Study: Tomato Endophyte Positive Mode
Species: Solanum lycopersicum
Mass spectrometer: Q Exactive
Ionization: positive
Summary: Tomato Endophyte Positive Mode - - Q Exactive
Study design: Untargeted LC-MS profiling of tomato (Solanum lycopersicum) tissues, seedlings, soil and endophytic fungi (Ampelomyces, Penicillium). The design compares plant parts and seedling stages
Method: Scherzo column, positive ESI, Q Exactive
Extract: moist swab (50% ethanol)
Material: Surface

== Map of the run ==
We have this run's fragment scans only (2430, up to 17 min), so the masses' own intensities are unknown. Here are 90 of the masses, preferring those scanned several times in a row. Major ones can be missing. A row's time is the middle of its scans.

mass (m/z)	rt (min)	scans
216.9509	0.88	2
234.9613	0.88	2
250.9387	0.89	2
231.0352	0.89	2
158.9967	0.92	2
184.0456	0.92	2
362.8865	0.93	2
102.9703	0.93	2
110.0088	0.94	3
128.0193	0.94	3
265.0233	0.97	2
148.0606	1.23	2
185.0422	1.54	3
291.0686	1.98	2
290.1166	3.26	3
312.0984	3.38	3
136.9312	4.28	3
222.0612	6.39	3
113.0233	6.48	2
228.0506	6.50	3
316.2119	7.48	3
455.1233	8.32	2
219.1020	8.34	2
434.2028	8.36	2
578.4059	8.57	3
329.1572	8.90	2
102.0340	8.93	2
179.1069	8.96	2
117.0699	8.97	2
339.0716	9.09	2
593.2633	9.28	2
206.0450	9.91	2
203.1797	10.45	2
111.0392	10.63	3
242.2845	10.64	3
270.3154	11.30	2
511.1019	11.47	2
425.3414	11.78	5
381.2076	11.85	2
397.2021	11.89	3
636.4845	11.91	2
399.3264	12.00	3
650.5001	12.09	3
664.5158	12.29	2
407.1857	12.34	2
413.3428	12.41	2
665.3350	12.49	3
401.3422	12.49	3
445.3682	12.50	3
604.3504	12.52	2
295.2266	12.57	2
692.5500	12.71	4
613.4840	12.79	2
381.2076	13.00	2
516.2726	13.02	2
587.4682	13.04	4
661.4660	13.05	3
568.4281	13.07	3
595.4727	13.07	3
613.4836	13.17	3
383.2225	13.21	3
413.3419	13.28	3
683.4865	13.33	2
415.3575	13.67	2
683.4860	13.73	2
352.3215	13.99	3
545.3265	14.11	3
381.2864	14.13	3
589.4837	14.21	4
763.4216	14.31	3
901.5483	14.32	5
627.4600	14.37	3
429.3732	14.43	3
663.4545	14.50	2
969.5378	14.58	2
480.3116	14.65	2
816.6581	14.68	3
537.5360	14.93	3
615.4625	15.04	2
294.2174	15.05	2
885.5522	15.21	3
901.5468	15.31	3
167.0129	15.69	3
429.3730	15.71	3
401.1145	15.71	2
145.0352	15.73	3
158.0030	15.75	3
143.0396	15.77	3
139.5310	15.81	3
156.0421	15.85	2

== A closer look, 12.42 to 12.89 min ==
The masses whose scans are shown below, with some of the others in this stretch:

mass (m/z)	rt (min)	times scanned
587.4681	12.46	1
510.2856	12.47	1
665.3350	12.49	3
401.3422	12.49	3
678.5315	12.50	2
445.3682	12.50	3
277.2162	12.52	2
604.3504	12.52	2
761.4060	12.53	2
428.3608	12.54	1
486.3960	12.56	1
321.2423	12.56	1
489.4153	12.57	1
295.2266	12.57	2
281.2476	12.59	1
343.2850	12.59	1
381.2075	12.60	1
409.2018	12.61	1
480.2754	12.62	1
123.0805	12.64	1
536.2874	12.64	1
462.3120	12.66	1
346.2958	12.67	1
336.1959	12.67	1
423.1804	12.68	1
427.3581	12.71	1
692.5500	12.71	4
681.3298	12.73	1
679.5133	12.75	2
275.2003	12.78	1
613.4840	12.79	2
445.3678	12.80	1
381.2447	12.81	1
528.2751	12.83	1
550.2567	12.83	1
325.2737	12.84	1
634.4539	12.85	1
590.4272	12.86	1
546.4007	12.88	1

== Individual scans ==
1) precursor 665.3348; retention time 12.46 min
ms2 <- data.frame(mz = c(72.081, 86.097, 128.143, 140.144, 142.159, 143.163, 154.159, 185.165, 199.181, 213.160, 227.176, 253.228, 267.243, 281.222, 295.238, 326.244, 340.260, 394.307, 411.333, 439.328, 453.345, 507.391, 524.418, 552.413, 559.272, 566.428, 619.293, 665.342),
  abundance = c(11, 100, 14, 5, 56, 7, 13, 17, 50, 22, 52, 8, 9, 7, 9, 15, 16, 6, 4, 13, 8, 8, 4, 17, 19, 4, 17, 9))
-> C39H45N4O6+; most likely C39H44N4O6 as [M+H]+. No structure assigned. Class: Tetrapyrroles and derivatives. This scan alone may not settle the call.
Assigned peaks:
665.342: precursor
619.293: C37H39N4O5+ loss of C2H6O
559.272: C35H35N4O3+ loss of C4H10O3
340.260: C18H34N3O3+
326.244: C17H32N3O3+
295.238: C17H31N2O2+
281.222: C16H29N2O2+
267.243: C16H31N2O+
253.228: C15H29N2O+
227.176: C12H23N2O2+
213.160: C11H21N2O2+
199.181: C11H23N2O+
185.165: C10H21N2O+
154.159: C10H20N+
142.159: C9H20N+
140.144: C9H18N+
128.143: C8H18N+
86.097: C5H12N+
72.081: C4H10N+

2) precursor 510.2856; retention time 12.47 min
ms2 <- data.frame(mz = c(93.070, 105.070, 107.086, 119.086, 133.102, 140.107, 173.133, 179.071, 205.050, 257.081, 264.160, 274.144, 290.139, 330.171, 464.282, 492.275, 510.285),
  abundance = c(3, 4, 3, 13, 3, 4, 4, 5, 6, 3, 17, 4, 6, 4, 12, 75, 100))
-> Ion formula C30H40NO6+; adduct and structure open.
Assigned peaks:
510.285: precursor
492.275: C30H38NO5+ loss of H2O
464.282: C29H38NO4+ loss of CH2O2
330.171: C19H24NO4+ loss of C11H16O2
290.139: C16H20NO4+
274.144: C16H20NO3+
264.160: C15H22NO3+
257.081: C15H13O4+
205.050: C11H9O4+
179.071: C10H11O3+
173.133: C13H17+
140.107: C8H14NO+
133.102: C10H13+
119.086: C9H11+
107.086: C8H11+
105.070: C8H9+
93.070: C7H9+

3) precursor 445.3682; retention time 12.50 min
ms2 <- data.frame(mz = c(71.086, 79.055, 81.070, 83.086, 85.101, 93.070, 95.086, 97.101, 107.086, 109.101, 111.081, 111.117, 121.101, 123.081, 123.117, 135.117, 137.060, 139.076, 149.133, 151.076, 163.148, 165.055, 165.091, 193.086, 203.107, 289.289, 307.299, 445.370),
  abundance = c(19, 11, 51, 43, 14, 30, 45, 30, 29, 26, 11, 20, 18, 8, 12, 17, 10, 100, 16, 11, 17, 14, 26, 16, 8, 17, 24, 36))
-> Ion formula C29H49O3+; adduct and structure open.
Assigned peaks:
445.370: precursor
307.299: C21H39O+ loss of C8H10O2
289.289: C21H37+ loss of C8H12O3
203.107: C13H15O2+
193.086: C11H13O3+
165.091: C10H13O2+
165.055: C9H9O3+
163.148: C12H19+
151.076: C9H11O2+
149.133: C11H17+
139.076: C8H11O2+
137.060: C8H9O2+
135.117: C10H15+
123.117: C9H15+
123.081: C8H11O+
121.101: C9H13+
111.117: C8H15+
111.081: C7H11O+
109.101: C8H13+
107.086: C8H11+
97.101: C7H13+
95.086: C7H11+
93.070: C7H9+
85.101: C6H13+
83.086: C6H11+
81.070: C6H9+
79.055: C6H7+
71.086: C5H11+

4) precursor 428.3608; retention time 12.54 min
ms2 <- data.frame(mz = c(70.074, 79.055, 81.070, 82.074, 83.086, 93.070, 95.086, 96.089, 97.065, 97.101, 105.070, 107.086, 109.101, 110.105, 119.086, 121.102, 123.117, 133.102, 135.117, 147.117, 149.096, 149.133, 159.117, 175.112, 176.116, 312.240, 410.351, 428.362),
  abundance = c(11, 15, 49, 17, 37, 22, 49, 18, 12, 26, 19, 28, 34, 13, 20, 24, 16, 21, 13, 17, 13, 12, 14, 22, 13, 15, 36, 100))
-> Ion formula C29H47O2+; adduct and structure open. The selected precursor is its M+1 isotope peak.

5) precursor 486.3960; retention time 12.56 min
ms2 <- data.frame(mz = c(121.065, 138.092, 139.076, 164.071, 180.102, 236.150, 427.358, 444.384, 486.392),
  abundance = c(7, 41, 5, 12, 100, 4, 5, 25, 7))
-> Ion formula C31H52NO3+; adduct and structure open.
Assigned peaks:
486.392: precursor
444.384: C29H50NO2+ loss of C2H2O
427.358: C29H47O2+ loss of C2H5NO
180.102: C10H14NO2+
164.071: C9H10NO2+
139.076: C8H11O2+
138.092: C8H12NO+
121.065: C8H9O+

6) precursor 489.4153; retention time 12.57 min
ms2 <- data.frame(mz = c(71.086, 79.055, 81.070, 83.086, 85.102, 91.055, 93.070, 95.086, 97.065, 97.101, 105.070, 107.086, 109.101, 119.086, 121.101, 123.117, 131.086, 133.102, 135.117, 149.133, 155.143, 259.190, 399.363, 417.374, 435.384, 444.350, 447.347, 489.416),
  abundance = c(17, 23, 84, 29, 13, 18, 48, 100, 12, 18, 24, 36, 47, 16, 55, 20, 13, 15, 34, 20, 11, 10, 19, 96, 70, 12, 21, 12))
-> C28H57O6+; most likely C28H56O6 as [M+H]+. No structure assigned.
Assigned peaks:
489.416: precursor
435.384: C28H51O3+ loss of 3 H2O
417.374: C28H49O2+
399.363: C28H47O+
259.190: C14H27O4+
155.143: C10H19O+
149.133: C11H17+
135.117: C10H15+
133.102: C10H13+
131.086: C10H11+
123.117: C9H15+
121.101: C9H13+
119.086: C9H11+
109.101: C8H13+
107.086: C8H11+
105.070: C8H9+
97.101: C7H13+
97.065: C6H9O+
95.086: C7H11+
93.070: C7H9+
91.055: C7H7+
85.102: C6H13+
83.086: C6H11+
81.070: C6H9+
79.055: C6H7+
71.086: C5H11+
Candidates for C28H56O6 [M+H]+, with the chance of each:
Tetrasclerol G, CCCCCCCCCCCCCC(O)C(O)CCC(O)C(O)CCCCCCCCC(=O)O (21%)
cyclooctacosane-1,1,2,2,3,3-hexol, OC1(O)CCCCCCCCCCCCCCCCCCCCCCCCCC(O)(O)C1(O)O (4%)
not listed (75%)

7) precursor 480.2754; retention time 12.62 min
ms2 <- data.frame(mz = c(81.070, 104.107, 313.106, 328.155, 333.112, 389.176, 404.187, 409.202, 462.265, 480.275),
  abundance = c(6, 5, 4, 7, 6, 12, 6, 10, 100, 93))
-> Tentative composition C29H38NO5+.
Assigned peaks:
480.275: precursor
462.265: C29H36NO4+ loss of H2O
409.202: C25H29O5+ loss of C4H9N
328.155: C19H22NO4+ loss of C10H16O
313.106: C18H17O5+ loss of C11H21N
104.107: C5H14NO+
81.070: C6H9+

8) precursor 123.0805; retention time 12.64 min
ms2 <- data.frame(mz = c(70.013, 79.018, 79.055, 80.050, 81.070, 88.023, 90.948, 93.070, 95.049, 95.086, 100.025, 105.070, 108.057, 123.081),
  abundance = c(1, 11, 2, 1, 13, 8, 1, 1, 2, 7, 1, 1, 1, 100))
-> C8H11O+; most likely C8H10O as [M+H]+. No structure assigned.
Assigned peaks:
123.081: precursor
105.070: C8H9+ loss of H2O
95.086: C7H11+ loss of CO
95.049: C6H7O+ loss of C2H4
93.070: C7H9+ loss of CH2O
81.070: C6H9+ loss of C2H2O
79.055: C6H7+ loss of C2H4O
79.018: C5H3O+ loss of C3H8
Candidates for C8H10O [M+H]+, with the chance of each:
4-Ethylphenol, CCc1ccc(O)cc1 (13%)
1-Phenylethanol, CC(O)c1ccccc1 (5%)
2-Methylbenzyl alcohol, Cc1ccccc1CO (4%)
2,6-Xylenol, Cc1cccc(C)c1O (3%)
not listed (75%)

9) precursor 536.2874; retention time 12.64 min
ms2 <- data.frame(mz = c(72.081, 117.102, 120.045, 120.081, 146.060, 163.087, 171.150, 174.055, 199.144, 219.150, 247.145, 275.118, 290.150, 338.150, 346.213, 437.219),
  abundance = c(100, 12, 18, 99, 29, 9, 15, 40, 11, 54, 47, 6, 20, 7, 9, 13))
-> C29H38N5O5+; most likely C29H37N5O5 as [M+H]+. No structure assigned.
Assigned peaks:
437.219: C24H29N4O4+ loss of C5H9NO
346.213: C19H28N3O3+ loss of C10H10N2O2
338.150: C19H20N3O3+ loss of C10H18N2O2
290.150: C15H20N3O3+
275.118: C18H15N2O+
247.145: C14H19N2O2+
219.150: C13H19N2O+
199.144: C10H19N2O2+
174.055: C10H8NO2+
171.150: C9H19N2O+
163.087: C9H11N2O+
146.060: C9H8NO+
120.081: C8H10N+
120.045: C7H6NO+
117.102: C5H13N2O+
72.081: C4H10N+

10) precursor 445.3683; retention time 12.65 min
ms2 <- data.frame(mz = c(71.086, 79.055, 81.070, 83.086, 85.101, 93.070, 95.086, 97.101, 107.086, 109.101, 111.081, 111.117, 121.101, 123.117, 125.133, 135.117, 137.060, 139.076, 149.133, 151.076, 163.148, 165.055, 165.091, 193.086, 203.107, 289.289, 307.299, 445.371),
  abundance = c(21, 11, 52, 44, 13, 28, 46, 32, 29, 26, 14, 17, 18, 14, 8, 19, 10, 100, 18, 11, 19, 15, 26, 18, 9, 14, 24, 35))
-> Ion formula C29H49O3+; adduct and structure open.
Assigned peaks:
445.371: precursor
307.299: C21H39O+ loss of C8H10O2
289.289: C21H37+ loss of C8H12O3
203.107: C13H15O2+
193.086: C11H13O3+
165.091: C10H13O2+
165.055: C9H9O3+
163.148: C12H19+
151.076: C9H11O2+
149.133: C11H17+
139.076: C8H11O2+
137.060: C8H9O2+
135.117: C10H15+
125.133: C9H17+
123.117: C9H15+
121.101: C9H13+
111.117: C8H15+
111.081: C7H11O+
109.101: C8H13+
107.086: C8H11+
97.101: C7H13+
95.086: C7H11+
93.070: C7H9+
85.101: C6H13+
83.086: C6H11+
81.070: C6H9+
79.055: C6H7+
71.086: C5H11+

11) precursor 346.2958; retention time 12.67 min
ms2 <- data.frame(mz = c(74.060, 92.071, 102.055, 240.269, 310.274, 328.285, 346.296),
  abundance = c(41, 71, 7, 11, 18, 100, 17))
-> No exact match. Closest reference: 3-hydroxyhexadecanoyl GABA, CCCCCCCCCCCCCC(O)CC(=O)NCCCC(=O)O ([M+H]+ 358.2952), shifted by -12.0000 (-C). Ion C19H40NO4+, neutral C19H39NO4. The formula is firmer than the structure.
Assigned peaks:
346.296: precursor
328.285: C19H38NO3+ loss of H2O
310.274: C19H36NO2+ loss of 2 H2O
92.071: C3H10NO2+
74.060: C3H8NO+

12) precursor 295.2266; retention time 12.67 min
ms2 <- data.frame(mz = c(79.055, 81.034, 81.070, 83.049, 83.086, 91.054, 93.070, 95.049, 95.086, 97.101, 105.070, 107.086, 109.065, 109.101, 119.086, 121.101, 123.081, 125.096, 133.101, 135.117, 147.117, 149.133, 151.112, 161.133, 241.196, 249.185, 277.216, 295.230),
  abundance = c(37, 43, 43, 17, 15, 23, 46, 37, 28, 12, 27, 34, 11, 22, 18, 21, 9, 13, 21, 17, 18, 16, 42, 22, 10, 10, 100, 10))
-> Ion formula C18H31O3+; adduct and structure open.
Assigned peaks:
295.230: precursor
277.216: C18H29O2+ loss of H2O
249.185: C16H25O2+ loss of C2H6O
241.196: C18H25+ loss of 3 H2O
161.133: C12H17+ loss of C6H14O3
151.112: C10H15O+ loss of C8H16O2
149.133: C11H17+ loss of C7H14O3
147.117: C11H15+ loss of C7H16O3
135.117: C10H15+ loss of C8H16O3
133.101: C10H13+ loss of C8H18O3
125.096: C8H13O+ loss of C10H18O2
123.081: C8H11O+ loss of C10H20O2
121.101: C9H13+ loss of C9H18O3
119.086: C9H11+ loss of C9H20O3
109.101: C8H13+ loss of C10H18O3
109.065: C7H9O+ loss of C11H22O2
107.086: C8H11+ loss of C10H20O3
105.070: C8H9+ loss of C10H22O3
97.101: C7H13+ loss of C11H18O3
95.086: C7H11+
95.049: C6H7O+
93.070: C7H9+
91.054: C7H7+
83.086: C6H11+
83.049: C5H7O+
81.070: C6H9+
81.034: C5H5O+
79.055: C6H7+

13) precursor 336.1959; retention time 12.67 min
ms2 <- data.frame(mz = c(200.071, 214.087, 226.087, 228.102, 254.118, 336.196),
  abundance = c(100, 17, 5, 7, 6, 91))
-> Ion formula C22H26NO2+; adduct and structure open.
Assigned peaks:
336.196: precursor
254.118: C16H16NO2+ loss of C6H10
228.102: C14H14NO2+ loss of C8H12
226.087: C14H12NO2+ loss of C8H14
214.087: C13H12NO2+ loss of C9H14
200.071: C12H10NO2+ loss of C10H16

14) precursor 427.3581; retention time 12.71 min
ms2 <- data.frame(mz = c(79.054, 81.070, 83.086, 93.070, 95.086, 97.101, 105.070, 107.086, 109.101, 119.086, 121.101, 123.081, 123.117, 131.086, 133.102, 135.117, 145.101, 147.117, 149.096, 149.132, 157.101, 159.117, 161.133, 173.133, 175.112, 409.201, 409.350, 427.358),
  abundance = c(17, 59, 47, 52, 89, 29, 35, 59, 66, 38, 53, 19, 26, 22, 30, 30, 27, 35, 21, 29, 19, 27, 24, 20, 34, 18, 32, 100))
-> Ion formula C29H47O2+; adduct and structure open.
Assigned peaks:
427.358: precursor
175.112: C12H15O+
173.133: C13H17+
161.133: C12H17+
159.117: C12H15+
157.101: C12H13+
149.132: C11H17+
149.096: C10H13O+
147.117: C11H15+
145.101: C11H13+
135.117: C10H15+
133.102: C10H13+
131.086: C10H11+
123.117: C9H15+
123.081: C8H11O+
121.101: C9H13+
119.086: C9H11+
109.101: C8H13+
107.086: C8H11+
105.070: C8H9+
97.101: C7H13+
95.086: C7H11+
93.070: C7H9+
83.086: C6H11+
81.070: C6H9+
79.054: C6H7+

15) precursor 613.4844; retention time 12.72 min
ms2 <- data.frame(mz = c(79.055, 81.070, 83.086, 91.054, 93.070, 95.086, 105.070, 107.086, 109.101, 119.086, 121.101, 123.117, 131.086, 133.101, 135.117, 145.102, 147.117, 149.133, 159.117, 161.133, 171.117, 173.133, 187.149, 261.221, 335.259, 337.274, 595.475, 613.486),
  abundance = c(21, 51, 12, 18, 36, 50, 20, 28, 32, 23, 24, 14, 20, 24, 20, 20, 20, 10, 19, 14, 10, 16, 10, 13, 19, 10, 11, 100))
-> C39H65O5+; most likely C39H64O5 as [M+H]+. No structure assigned. Class: Glycerolipids.
Assigned peaks:
613.486: precursor
595.475: C39H63O4+ loss of H2O
337.274: C21H37O3+
335.259: C21H35O3+
261.221: C18H29O+
187.149: C14H19+
173.133: C13H17+
171.117: C13H15+
161.133: C12H17+
159.117: C12H15+
149.133: C11H17+
147.117: C11H15+
145.102: C11H13+
135.117: C10H15+
133.101: C10H13+
131.086: C10H11+
123.117: C9H15+
121.101: C9H13+
119.086: C9H11+
109.101: C8H13+
107.086: C8H11+
105.070: C8H9+
95.086: C7H11+
93.070: C7H9+
91.054: C7H7+
83.086: C6H11+
81.070: C6H9+
79.055: C6H7+

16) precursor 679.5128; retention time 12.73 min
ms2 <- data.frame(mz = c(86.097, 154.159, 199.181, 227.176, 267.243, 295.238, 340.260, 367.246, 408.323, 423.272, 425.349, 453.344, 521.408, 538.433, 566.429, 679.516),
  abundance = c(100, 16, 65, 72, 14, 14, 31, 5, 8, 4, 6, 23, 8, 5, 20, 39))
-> C36H67N6O6+; most likely C36H66N6O6 as [M+H]+. No structure assigned. Class: Carboxylic acids and derivatives.
Assigned peaks:
679.516: precursor
566.429: C30H56N5O5+ loss of C6H11NO
538.433: C29H56N5O4+ loss of C7H11NO2
521.408: C29H53N4O4+ loss of C7H14N2O2
453.344: C24H45N4O4+
425.349: C23H45N4O3+
423.272: C20H35N6O4+
408.323: C23H42N3O3+
367.246: C17H31N6O3+
340.260: C18H34N3O3+
295.238: C17H31N2O2+
267.243: C16H31N2O+
227.176: C12H23N2O2+
199.181: C11H23N2O+
154.159: C10H20N+
86.097: C5H12N+

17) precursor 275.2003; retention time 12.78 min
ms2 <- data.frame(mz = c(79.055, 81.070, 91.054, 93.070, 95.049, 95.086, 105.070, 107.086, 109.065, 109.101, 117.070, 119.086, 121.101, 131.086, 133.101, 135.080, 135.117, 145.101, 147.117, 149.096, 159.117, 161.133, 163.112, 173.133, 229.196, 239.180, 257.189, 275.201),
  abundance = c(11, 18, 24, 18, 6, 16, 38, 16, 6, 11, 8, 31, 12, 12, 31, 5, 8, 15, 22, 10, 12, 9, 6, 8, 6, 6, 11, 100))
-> Ion formula C18H27O2+; adduct and structure open. Class: Fatty Acyls.
Assigned peaks:
275.201: precursor
257.189: C18H25O+ loss of H2O
239.180: C18H23+ loss of 2 H2O
229.196: C17H25+ loss of CH2O2
173.133: C13H17+ loss of C5H10O2
163.112: C11H15O+ loss of C7H12O
161.133: C12H17+ loss of C6H10O2
159.117: C12H15+ loss of C6H12O2
149.096: C10H13O+ loss of C8H14O
147.117: C11H15+ loss of C7H12O2
145.101: C11H13+ loss of C7H14O2
135.117: C10H15+ loss of C8H12O2
135.080: C9H11O+ loss of C9H16O
133.101: C10H13+ loss of C8H14O2
131.086: C10H11+ loss of C8H16O2
121.101: C9H13+ loss of C9H14O2
119.086: C9H11+ loss of C9H16O2
117.070: C9H9+ loss of C9H18O2
109.101: C8H13+ loss of C10H14O2
109.065: C7H9O+ loss of C11H18O
107.086: C8H11+ loss of C10H16O2
105.070: C8H9+ loss of C10H18O2
95.086: C7H11+ loss of C11H16O2
95.049: C6H7O+ loss of C12H20O
93.070: C7H9+ loss of C11H18O2
91.054: C7H7+ loss of C11H20O2
81.070: C6H9+ loss of C12H18O2
79.055: C6H7+ loss of C12H20O2

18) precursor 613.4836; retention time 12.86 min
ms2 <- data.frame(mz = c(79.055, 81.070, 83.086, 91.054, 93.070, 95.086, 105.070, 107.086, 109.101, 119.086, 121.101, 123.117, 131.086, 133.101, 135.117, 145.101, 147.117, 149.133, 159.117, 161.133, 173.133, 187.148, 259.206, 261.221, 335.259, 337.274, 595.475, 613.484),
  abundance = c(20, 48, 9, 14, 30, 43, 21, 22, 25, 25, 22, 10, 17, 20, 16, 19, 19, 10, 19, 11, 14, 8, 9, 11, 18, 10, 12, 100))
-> C39H65O5+; most likely C39H64O5 as [M+H]+. No structure assigned.
Assigned peaks:
613.484: precursor
595.475: C39H63O4+ loss of H2O
337.274: C21H37O3+
335.259: C21H35O3+
261.221: C18H29O+
259.206: C18H27O+
187.148: C14H19+
173.133: C13H17+
161.133: C12H17+
159.117: C12H15+
149.133: C11H17+
147.117: C11H15+
145.101: C11H13+
135.117: C10H15+
133.101: C10H13+
131.086: C10H11+
123.117: C9H15+
121.101: C9H13+
119.086: C9H11+
109.101: C8H13+
107.086: C8H11+
105.070: C8H9+
95.086: C7H11+
93.070: C7H9+
91.054: C7H7+
83.086: C6H11+
81.070: C6H9+
79.055: C6H7+

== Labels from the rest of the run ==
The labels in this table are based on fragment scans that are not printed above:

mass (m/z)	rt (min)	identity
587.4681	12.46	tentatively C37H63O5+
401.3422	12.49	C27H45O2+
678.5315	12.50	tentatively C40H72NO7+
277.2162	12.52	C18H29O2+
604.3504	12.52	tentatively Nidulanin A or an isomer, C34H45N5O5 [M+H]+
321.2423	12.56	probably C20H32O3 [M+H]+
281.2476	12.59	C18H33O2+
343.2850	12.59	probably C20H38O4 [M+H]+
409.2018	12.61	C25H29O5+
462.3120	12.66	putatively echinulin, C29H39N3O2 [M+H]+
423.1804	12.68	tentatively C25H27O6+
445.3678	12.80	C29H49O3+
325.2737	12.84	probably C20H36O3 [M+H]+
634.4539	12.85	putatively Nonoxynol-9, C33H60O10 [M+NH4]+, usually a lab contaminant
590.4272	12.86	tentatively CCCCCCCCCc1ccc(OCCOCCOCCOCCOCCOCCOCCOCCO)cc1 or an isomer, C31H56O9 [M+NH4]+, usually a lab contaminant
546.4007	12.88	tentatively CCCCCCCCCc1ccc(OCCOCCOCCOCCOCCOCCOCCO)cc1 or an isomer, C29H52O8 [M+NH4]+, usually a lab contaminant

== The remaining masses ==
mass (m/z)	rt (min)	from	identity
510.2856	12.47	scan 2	C30H40NO6+
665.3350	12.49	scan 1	probably C39H44N4O6 [M+H]+
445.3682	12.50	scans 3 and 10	C29H49O3+
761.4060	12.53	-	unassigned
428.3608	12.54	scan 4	perhaps an isotope peak of C29H47O2+
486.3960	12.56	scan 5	C31H52NO3+
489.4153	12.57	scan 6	probably C28H56O6 [M+H]+
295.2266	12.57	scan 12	C18H31O3+
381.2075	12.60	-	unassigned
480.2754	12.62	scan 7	tentatively C29H38NO5+
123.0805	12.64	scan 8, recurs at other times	probably C8H10O [M+H]+ (perhaps background, or a peak's tail)
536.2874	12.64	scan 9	probably C29H37N5O5 [M+H]+
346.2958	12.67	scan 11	probably C19H39NO4 [M+H]+
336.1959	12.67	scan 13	C22H26NO2+
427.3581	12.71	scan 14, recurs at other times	C29H47O2+ (perhaps background, or a peak's tail)
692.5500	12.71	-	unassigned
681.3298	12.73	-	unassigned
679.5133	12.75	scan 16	probably C36H66N6O6 [M+H]+
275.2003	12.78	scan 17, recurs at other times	C18H27O2+ (perhaps background, or a peak's tail)
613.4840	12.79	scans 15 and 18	probably C39H64O5 [M+H]+
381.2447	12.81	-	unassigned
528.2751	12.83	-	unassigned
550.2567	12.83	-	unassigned